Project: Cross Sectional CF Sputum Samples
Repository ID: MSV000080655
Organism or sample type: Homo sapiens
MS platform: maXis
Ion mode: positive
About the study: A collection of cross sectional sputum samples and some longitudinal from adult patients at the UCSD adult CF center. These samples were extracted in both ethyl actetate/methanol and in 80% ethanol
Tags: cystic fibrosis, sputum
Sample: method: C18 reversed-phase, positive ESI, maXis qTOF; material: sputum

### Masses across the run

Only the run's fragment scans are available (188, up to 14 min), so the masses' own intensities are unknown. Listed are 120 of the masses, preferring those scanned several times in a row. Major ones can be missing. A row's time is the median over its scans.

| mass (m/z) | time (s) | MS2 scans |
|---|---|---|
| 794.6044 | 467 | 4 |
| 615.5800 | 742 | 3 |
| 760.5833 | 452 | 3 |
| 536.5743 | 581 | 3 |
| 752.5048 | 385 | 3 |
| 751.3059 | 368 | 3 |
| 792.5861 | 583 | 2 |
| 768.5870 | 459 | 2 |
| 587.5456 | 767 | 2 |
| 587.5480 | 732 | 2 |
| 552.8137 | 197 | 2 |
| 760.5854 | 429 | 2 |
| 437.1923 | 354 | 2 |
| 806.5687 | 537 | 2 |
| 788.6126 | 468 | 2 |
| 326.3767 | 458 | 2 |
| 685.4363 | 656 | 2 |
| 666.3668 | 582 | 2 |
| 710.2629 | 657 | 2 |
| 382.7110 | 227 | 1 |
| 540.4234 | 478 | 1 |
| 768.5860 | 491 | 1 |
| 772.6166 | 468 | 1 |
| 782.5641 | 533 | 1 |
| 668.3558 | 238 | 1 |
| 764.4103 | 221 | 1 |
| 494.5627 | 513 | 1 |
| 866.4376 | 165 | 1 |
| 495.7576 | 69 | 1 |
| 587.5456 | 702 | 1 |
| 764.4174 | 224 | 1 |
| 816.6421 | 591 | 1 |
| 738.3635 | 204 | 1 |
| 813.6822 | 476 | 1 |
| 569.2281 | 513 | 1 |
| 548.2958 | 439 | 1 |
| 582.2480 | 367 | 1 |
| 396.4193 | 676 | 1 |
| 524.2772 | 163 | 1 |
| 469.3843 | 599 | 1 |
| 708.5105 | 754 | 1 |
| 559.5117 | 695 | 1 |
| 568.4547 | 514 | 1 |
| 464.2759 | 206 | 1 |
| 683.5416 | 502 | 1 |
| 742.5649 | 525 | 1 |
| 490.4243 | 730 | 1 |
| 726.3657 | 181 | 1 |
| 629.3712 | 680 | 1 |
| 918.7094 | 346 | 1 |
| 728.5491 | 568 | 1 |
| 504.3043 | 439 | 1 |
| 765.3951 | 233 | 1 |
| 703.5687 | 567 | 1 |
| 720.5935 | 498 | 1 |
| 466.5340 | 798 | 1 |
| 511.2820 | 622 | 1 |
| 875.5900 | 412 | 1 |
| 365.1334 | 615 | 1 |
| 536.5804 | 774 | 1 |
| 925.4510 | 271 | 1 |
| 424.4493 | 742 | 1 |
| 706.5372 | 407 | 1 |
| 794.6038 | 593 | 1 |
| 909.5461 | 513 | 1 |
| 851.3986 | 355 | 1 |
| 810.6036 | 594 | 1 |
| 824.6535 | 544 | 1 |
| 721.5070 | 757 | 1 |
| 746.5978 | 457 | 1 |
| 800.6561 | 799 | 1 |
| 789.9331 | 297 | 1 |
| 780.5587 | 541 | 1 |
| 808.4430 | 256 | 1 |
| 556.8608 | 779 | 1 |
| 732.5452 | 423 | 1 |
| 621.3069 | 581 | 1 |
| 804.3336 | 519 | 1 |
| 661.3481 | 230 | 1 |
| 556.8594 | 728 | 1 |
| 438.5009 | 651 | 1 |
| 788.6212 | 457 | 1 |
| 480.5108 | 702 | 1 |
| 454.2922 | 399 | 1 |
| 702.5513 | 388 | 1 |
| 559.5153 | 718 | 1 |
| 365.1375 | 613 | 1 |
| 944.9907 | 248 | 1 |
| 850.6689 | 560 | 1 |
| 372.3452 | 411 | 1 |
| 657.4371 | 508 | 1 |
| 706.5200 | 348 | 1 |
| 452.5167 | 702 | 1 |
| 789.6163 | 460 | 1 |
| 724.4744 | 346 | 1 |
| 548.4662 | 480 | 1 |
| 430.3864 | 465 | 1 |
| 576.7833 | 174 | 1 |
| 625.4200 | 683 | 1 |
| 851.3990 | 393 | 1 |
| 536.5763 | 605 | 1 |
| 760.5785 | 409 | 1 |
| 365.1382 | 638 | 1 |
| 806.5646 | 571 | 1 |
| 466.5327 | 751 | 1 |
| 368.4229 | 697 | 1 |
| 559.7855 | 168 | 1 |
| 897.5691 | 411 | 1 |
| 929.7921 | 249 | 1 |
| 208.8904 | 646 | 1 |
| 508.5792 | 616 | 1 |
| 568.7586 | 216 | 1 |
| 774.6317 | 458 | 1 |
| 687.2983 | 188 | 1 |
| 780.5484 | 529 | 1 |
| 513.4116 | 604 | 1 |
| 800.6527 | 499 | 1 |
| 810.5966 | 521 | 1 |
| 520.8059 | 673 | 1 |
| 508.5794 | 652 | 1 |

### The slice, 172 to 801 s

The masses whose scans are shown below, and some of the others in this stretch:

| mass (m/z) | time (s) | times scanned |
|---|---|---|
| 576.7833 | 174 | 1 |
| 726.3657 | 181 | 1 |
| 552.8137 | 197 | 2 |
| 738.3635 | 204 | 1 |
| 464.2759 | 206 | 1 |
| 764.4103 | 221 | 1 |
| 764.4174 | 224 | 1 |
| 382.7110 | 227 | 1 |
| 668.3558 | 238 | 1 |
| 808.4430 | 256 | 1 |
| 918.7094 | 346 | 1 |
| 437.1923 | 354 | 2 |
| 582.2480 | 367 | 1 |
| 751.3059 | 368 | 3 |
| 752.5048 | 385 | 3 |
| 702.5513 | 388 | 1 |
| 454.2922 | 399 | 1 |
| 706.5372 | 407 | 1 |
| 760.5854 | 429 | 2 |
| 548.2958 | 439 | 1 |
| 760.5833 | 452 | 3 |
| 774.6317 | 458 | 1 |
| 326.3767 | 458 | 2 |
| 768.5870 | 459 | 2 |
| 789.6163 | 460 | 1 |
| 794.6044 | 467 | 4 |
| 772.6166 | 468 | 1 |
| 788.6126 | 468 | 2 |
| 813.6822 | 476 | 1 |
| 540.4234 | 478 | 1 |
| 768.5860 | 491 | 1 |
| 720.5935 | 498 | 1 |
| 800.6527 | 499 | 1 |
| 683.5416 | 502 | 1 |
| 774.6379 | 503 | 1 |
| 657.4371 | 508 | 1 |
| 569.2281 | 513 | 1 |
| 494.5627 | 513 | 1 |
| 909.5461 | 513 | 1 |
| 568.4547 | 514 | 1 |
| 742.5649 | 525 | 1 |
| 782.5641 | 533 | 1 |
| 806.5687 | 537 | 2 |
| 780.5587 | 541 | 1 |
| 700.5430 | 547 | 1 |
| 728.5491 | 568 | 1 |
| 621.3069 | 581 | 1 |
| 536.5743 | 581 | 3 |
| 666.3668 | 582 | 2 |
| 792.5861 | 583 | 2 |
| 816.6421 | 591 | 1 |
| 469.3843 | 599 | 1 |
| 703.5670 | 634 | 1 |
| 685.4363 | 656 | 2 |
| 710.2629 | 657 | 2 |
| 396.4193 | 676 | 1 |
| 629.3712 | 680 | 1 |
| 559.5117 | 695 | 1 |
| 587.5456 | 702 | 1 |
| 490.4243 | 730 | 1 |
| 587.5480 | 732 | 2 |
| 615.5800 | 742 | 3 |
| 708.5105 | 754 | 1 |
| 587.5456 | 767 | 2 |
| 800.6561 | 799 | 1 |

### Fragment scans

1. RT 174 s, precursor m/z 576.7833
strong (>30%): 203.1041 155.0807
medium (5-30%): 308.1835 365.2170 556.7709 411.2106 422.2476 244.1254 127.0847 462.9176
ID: Unassigned.

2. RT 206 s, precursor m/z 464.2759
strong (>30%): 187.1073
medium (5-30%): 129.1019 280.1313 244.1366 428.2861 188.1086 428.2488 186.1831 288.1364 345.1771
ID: Unassigned.

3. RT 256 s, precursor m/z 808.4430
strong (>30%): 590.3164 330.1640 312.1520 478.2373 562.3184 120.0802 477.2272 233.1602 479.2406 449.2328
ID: Small ions: 120.0802 C8H10N+. Possible markers: 120.0802 (phenylalanine immonium).

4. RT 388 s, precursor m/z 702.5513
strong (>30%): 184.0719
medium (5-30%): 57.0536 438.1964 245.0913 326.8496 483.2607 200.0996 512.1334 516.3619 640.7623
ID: No confident match or formula.

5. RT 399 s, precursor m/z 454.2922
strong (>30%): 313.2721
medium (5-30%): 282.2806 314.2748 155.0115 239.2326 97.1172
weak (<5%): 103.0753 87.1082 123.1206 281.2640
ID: lysophosphatidylethanolamine; LPE 16:0; C21H44NO7P; [M+H]+.
Assigned peaks: m/z 313.2721 C19H37O3+; m/z 282.2806 C18H36NO+; m/z 155.0115 C3H8O5P+; m/z 103.0753 C5H11O2+

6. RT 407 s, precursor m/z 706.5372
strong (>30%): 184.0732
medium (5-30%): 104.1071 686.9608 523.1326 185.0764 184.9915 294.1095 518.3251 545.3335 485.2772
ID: Fragments are those of a phosphatidylcholine. Mass fits PC 30:0, C38H76NO8P, as [M+H]+.
Assigned peaks: m/z 294.1095 C11H21NO6P+; m/z 104.1071 C5H14NO+

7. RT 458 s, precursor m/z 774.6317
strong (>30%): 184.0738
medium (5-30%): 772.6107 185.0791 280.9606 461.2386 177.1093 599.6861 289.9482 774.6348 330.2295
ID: [M+H]+ of PC O-36:1, C44H88NO7P (rule-based lipid annotation).

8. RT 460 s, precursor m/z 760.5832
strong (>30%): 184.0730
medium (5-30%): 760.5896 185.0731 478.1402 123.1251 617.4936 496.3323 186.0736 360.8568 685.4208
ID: Lipid: PC 34:1 (C42H82NO8P, [M+H]+). Only the total of carbons and double bonds is known.
Assigned peaks: m/z 760.5896 C42H83NO8P+ (precursor); m/z 617.4936 C35H70O6P+

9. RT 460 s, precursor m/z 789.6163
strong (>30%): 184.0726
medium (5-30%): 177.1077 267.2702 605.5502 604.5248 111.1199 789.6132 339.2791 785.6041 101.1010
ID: Ion C43H86N2O8P+, likely [M+NH4]+ of C43H82NO8P; structure open. Class: Glycerophospholipids. This scan alone may not settle the call.

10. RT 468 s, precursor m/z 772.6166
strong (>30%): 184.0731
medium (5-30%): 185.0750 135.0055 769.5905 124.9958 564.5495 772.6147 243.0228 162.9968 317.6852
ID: Likely the lipid PC O-36:2 (C44H86NO7P, [M+H]+).

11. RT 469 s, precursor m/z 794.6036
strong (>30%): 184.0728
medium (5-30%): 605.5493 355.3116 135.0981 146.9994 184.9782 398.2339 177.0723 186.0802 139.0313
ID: Appears at about the same time as scan 10, and together they fit one molecule, C44H86NO7P, as [M+H]+ there and [M+Na]+ here. Without that clue: [M+H]+ of PC O-38:5, C46H84NO7P (rule-based lipid annotation).
Assigned peaks: m/z 605.5493 C39H73O4+; m/z 398.2339 C24H32NO4+

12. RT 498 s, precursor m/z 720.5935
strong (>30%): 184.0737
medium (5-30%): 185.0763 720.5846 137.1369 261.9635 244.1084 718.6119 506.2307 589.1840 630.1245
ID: ether phosphatidylcholine; PC O-32:0; C40H82NO7P; [M+H]+.
Assigned peaks: m/z 720.5846 C40H83NO7P+ (precursor); m/z 244.1084 C11H19NO3P+

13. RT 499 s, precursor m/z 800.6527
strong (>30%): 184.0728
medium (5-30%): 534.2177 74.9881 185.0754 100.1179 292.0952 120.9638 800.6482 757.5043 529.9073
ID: [M+H]+ of PC O-38:2, C46H90NO7P (rule-based lipid annotation).

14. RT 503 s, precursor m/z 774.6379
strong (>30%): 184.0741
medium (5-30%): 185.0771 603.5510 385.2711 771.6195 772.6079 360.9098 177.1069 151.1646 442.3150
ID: Level 3: PC O-36:1 | C44H88NO7P | [M+H]+.
Assigned peaks: m/z 603.5510 C36H76O4P+

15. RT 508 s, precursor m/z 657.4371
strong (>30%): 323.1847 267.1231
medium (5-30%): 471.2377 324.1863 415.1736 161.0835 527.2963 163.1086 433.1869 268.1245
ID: [M+H]+ of C39H60O8; best candidate, uncertain: CC(C)(C)c1cc(CCC(=O)OCC(CO)(CO)COC(=O)CCc2cc(C(C)(C)C)c(O)c(C(C)(C)C)c2)cc(C(C)(C)C)c1O. Class: Benzene and substituted derivatives.
Assigned peaks: m/z 471.2377 C27H35O7+; m/z 433.1869 C23H29O8+; m/z 415.1736 C23H27O7+; m/z 323.1847 C18H27O5+; m/z 267.1231 C14H19O5+
Ranked candidates for C39H60O8 [M+H]+: CC(C)(C)c1cc(CCC(=O)OCC(CO)(CO)COC(=O)CCc2cc(C(C)(C)C)c(O)c(C(C)(C)C)c2)cc(C(C)(C)C)c1O 0.60; CC(C)(C)c1cc(CCC(=O)OCC(C)(COC(=O)CCc2cc(C(C)(C)C)c(O)c(C(C)(C)C)c2)C(O)O)cc(C(C)(C)C)c1O 0.07; not listed 0.33

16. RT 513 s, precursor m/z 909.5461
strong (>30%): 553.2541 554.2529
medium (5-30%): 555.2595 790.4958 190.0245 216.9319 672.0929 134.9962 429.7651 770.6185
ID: A weak lead: PI 38:4, C47H83O13P, [M+Na]+.

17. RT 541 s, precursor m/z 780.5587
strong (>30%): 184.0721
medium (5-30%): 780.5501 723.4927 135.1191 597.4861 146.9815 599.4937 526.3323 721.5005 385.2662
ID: Best ion formula, uncertain: C44H79NO8P+. This scan alone may not settle the call.
Assigned peaks: m/z 780.5501 C44H79NO8P+ (precursor); m/z 723.4927 C41H72O8P+ (C3H7N lost); m/z 721.5005 C41H72NO7P+•; m/z 526.3323 C28H49NO6P+

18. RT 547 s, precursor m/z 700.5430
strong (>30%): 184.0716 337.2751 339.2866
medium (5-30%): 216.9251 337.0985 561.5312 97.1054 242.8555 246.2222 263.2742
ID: Unassigned.

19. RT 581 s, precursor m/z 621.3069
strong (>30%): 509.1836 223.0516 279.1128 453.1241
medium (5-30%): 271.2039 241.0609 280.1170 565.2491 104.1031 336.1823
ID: Ion C33H51O7P2+, likely [M+H]+ of C33H50O7P2; structure open.
Assigned peaks: m/z 565.2491 C29H43O7P2+ (C4H8 lost); m/z 509.1836 C25H35O7P2+; m/z 453.1241 C21H27O7P2+; m/z 271.2039 C19H27O+; m/z 241.0609 C11H14O4P+; m/z 223.0516 C11H12O3P+
Ranked candidates for C33H50O7P2 [M+H]+: CC(C)(C)c1ccc(OP2OCC3(CO2)COP(=O)(Oc2ccc(C(C)(C)C)cc2C(C)(C)C)OC3)c(C(C)(C)C)c1 0.45; not listed 0.55

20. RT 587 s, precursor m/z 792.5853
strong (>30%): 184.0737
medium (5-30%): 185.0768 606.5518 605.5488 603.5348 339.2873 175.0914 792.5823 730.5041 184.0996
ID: [M+H]+ of PC O-38:6, C46H82NO7P (rule-based lipid annotation). Only the total of carbons and double bonds is known.
Assigned peaks: m/z 792.5823 C46H83NO7P+ (precursor); m/z 605.5488 C39H73O4+; m/z 603.5348 C39H71O4+; m/z 339.2873 C21H39O3+

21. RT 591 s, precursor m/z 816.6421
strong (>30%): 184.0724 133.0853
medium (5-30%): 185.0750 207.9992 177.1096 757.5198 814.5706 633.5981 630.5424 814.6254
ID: phosphatidylcholine; PC 38:1; C46H90NO8P; [M+H]+.
Assigned peaks: m/z 207.9992 C5H7NO6P+

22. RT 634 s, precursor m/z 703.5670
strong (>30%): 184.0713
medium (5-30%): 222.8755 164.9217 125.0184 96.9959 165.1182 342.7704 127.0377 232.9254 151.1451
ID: Unknown.

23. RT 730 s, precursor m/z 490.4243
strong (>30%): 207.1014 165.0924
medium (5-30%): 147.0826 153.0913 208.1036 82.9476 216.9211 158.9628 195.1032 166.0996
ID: Tentatively alpha-TOCHOPHERYL ACETATE, CC(=O)Oc1c(C)c(C)c2c(c1C)CCC(C)(CCCC(C)CCCC(C)CCCC(C)C)O2 or a related isomer (C31H52O3, [M+NH4]+). Class: Prenol lipids.
Assigned peaks: m/z 207.1014 C12H15O3+; m/z 153.0913 C9H13O2+

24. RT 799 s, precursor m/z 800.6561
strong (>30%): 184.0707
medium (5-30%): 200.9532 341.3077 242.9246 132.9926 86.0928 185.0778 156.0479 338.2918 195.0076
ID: Best ion formula, uncertain: C46H91NO7P+. This scan alone may not settle the call. Some main peaks are unassigned, so the spectrum may be mixed.

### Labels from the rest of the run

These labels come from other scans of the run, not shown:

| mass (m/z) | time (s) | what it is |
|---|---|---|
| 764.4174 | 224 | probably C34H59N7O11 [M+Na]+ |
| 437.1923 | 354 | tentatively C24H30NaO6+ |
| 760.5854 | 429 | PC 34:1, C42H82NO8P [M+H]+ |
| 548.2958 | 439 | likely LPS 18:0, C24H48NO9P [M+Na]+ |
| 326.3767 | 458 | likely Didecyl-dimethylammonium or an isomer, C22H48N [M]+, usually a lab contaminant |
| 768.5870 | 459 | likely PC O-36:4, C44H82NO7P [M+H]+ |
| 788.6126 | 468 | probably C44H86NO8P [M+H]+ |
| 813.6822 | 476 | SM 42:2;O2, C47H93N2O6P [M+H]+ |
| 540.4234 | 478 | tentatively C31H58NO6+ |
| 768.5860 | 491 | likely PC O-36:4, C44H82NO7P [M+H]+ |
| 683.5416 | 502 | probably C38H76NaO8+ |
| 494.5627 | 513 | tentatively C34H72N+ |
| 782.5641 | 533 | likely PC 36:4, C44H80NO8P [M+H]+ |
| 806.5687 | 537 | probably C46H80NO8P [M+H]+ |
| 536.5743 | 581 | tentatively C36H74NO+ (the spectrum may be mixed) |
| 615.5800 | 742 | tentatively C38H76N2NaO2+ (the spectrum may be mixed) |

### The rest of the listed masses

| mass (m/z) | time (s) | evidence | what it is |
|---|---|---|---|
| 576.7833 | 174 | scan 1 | unassigned |
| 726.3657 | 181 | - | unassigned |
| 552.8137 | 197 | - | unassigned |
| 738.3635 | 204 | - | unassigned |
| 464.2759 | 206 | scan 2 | unassigned |
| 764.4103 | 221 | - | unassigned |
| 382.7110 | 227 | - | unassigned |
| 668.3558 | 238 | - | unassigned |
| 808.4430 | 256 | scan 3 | unassigned |
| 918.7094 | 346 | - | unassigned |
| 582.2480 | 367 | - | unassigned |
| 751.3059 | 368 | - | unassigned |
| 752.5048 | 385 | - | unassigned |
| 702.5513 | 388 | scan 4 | unassigned |
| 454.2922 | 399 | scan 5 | LPE 16:0, C21H44NO7P [M+H]+ |
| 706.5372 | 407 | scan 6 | PC 30:0, C38H76NO8P [M+H]+ |
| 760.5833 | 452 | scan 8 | PC 34:1, C42H82NO8P [M+H]+ |
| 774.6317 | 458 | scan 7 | PC O-36:1, C44H88NO7P [M+H]+ |
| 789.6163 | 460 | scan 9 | probably C43H82NO8P [M+NH4]+ |
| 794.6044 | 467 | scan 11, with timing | PC O-38:5, C46H84NO7P [M+H]+, though it may just be [M+Na]+ of the molecule that gives 772.6166 (likely PC O-36:2) |
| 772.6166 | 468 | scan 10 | likely PC O-36:2, C44H86NO7P [M+H]+ |
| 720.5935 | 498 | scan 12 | PC O-32:0, C40H82NO7P [M+H]+ |
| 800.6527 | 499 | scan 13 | PC O-38:2, C46H90NO7P [M+H]+ |
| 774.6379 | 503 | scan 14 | PC O-36:1, C44H88NO7P [M+H]+ |
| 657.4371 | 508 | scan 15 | tentatively CC(C)(C)c1cc(CCC(=O)OCC(CO)(CO)COC(=O)CCc2cc(C(C)(C)C)c(O)c(C(C)(C)C)c2)cc(C(C)(C)C)c1O, C39H60O8 [M+H]+, usually a lab contaminant |
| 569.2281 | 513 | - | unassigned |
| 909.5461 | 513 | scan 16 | tentatively PI 38:4, C47H83O13P [M+Na]+ |
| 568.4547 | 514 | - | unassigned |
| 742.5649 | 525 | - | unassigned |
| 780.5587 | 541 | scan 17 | tentatively C44H79NO8P+ |
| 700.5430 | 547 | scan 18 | unassigned |
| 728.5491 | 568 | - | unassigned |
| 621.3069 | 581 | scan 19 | probably C33H50O7P2 [M+H]+ |
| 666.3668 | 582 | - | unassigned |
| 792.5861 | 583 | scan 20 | PC O-38:6, C46H82NO7P [M+H]+ |
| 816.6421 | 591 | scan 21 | PC 38:1, C46H90NO8P [M+H]+ |
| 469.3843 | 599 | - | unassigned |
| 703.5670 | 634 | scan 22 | unassigned |
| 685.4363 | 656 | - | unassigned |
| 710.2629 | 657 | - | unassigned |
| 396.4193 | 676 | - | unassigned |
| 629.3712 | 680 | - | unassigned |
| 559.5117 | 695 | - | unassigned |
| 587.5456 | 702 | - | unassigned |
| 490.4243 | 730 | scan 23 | tentatively alpha-TOCHOPHERYL ACETATE or an isomer, C31H52O3 [M+NH4]+ |
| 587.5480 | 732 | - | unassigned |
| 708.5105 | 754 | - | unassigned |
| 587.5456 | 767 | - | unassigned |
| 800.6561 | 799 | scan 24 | tentatively C46H91NO7P+ (the spectrum may be mixed) |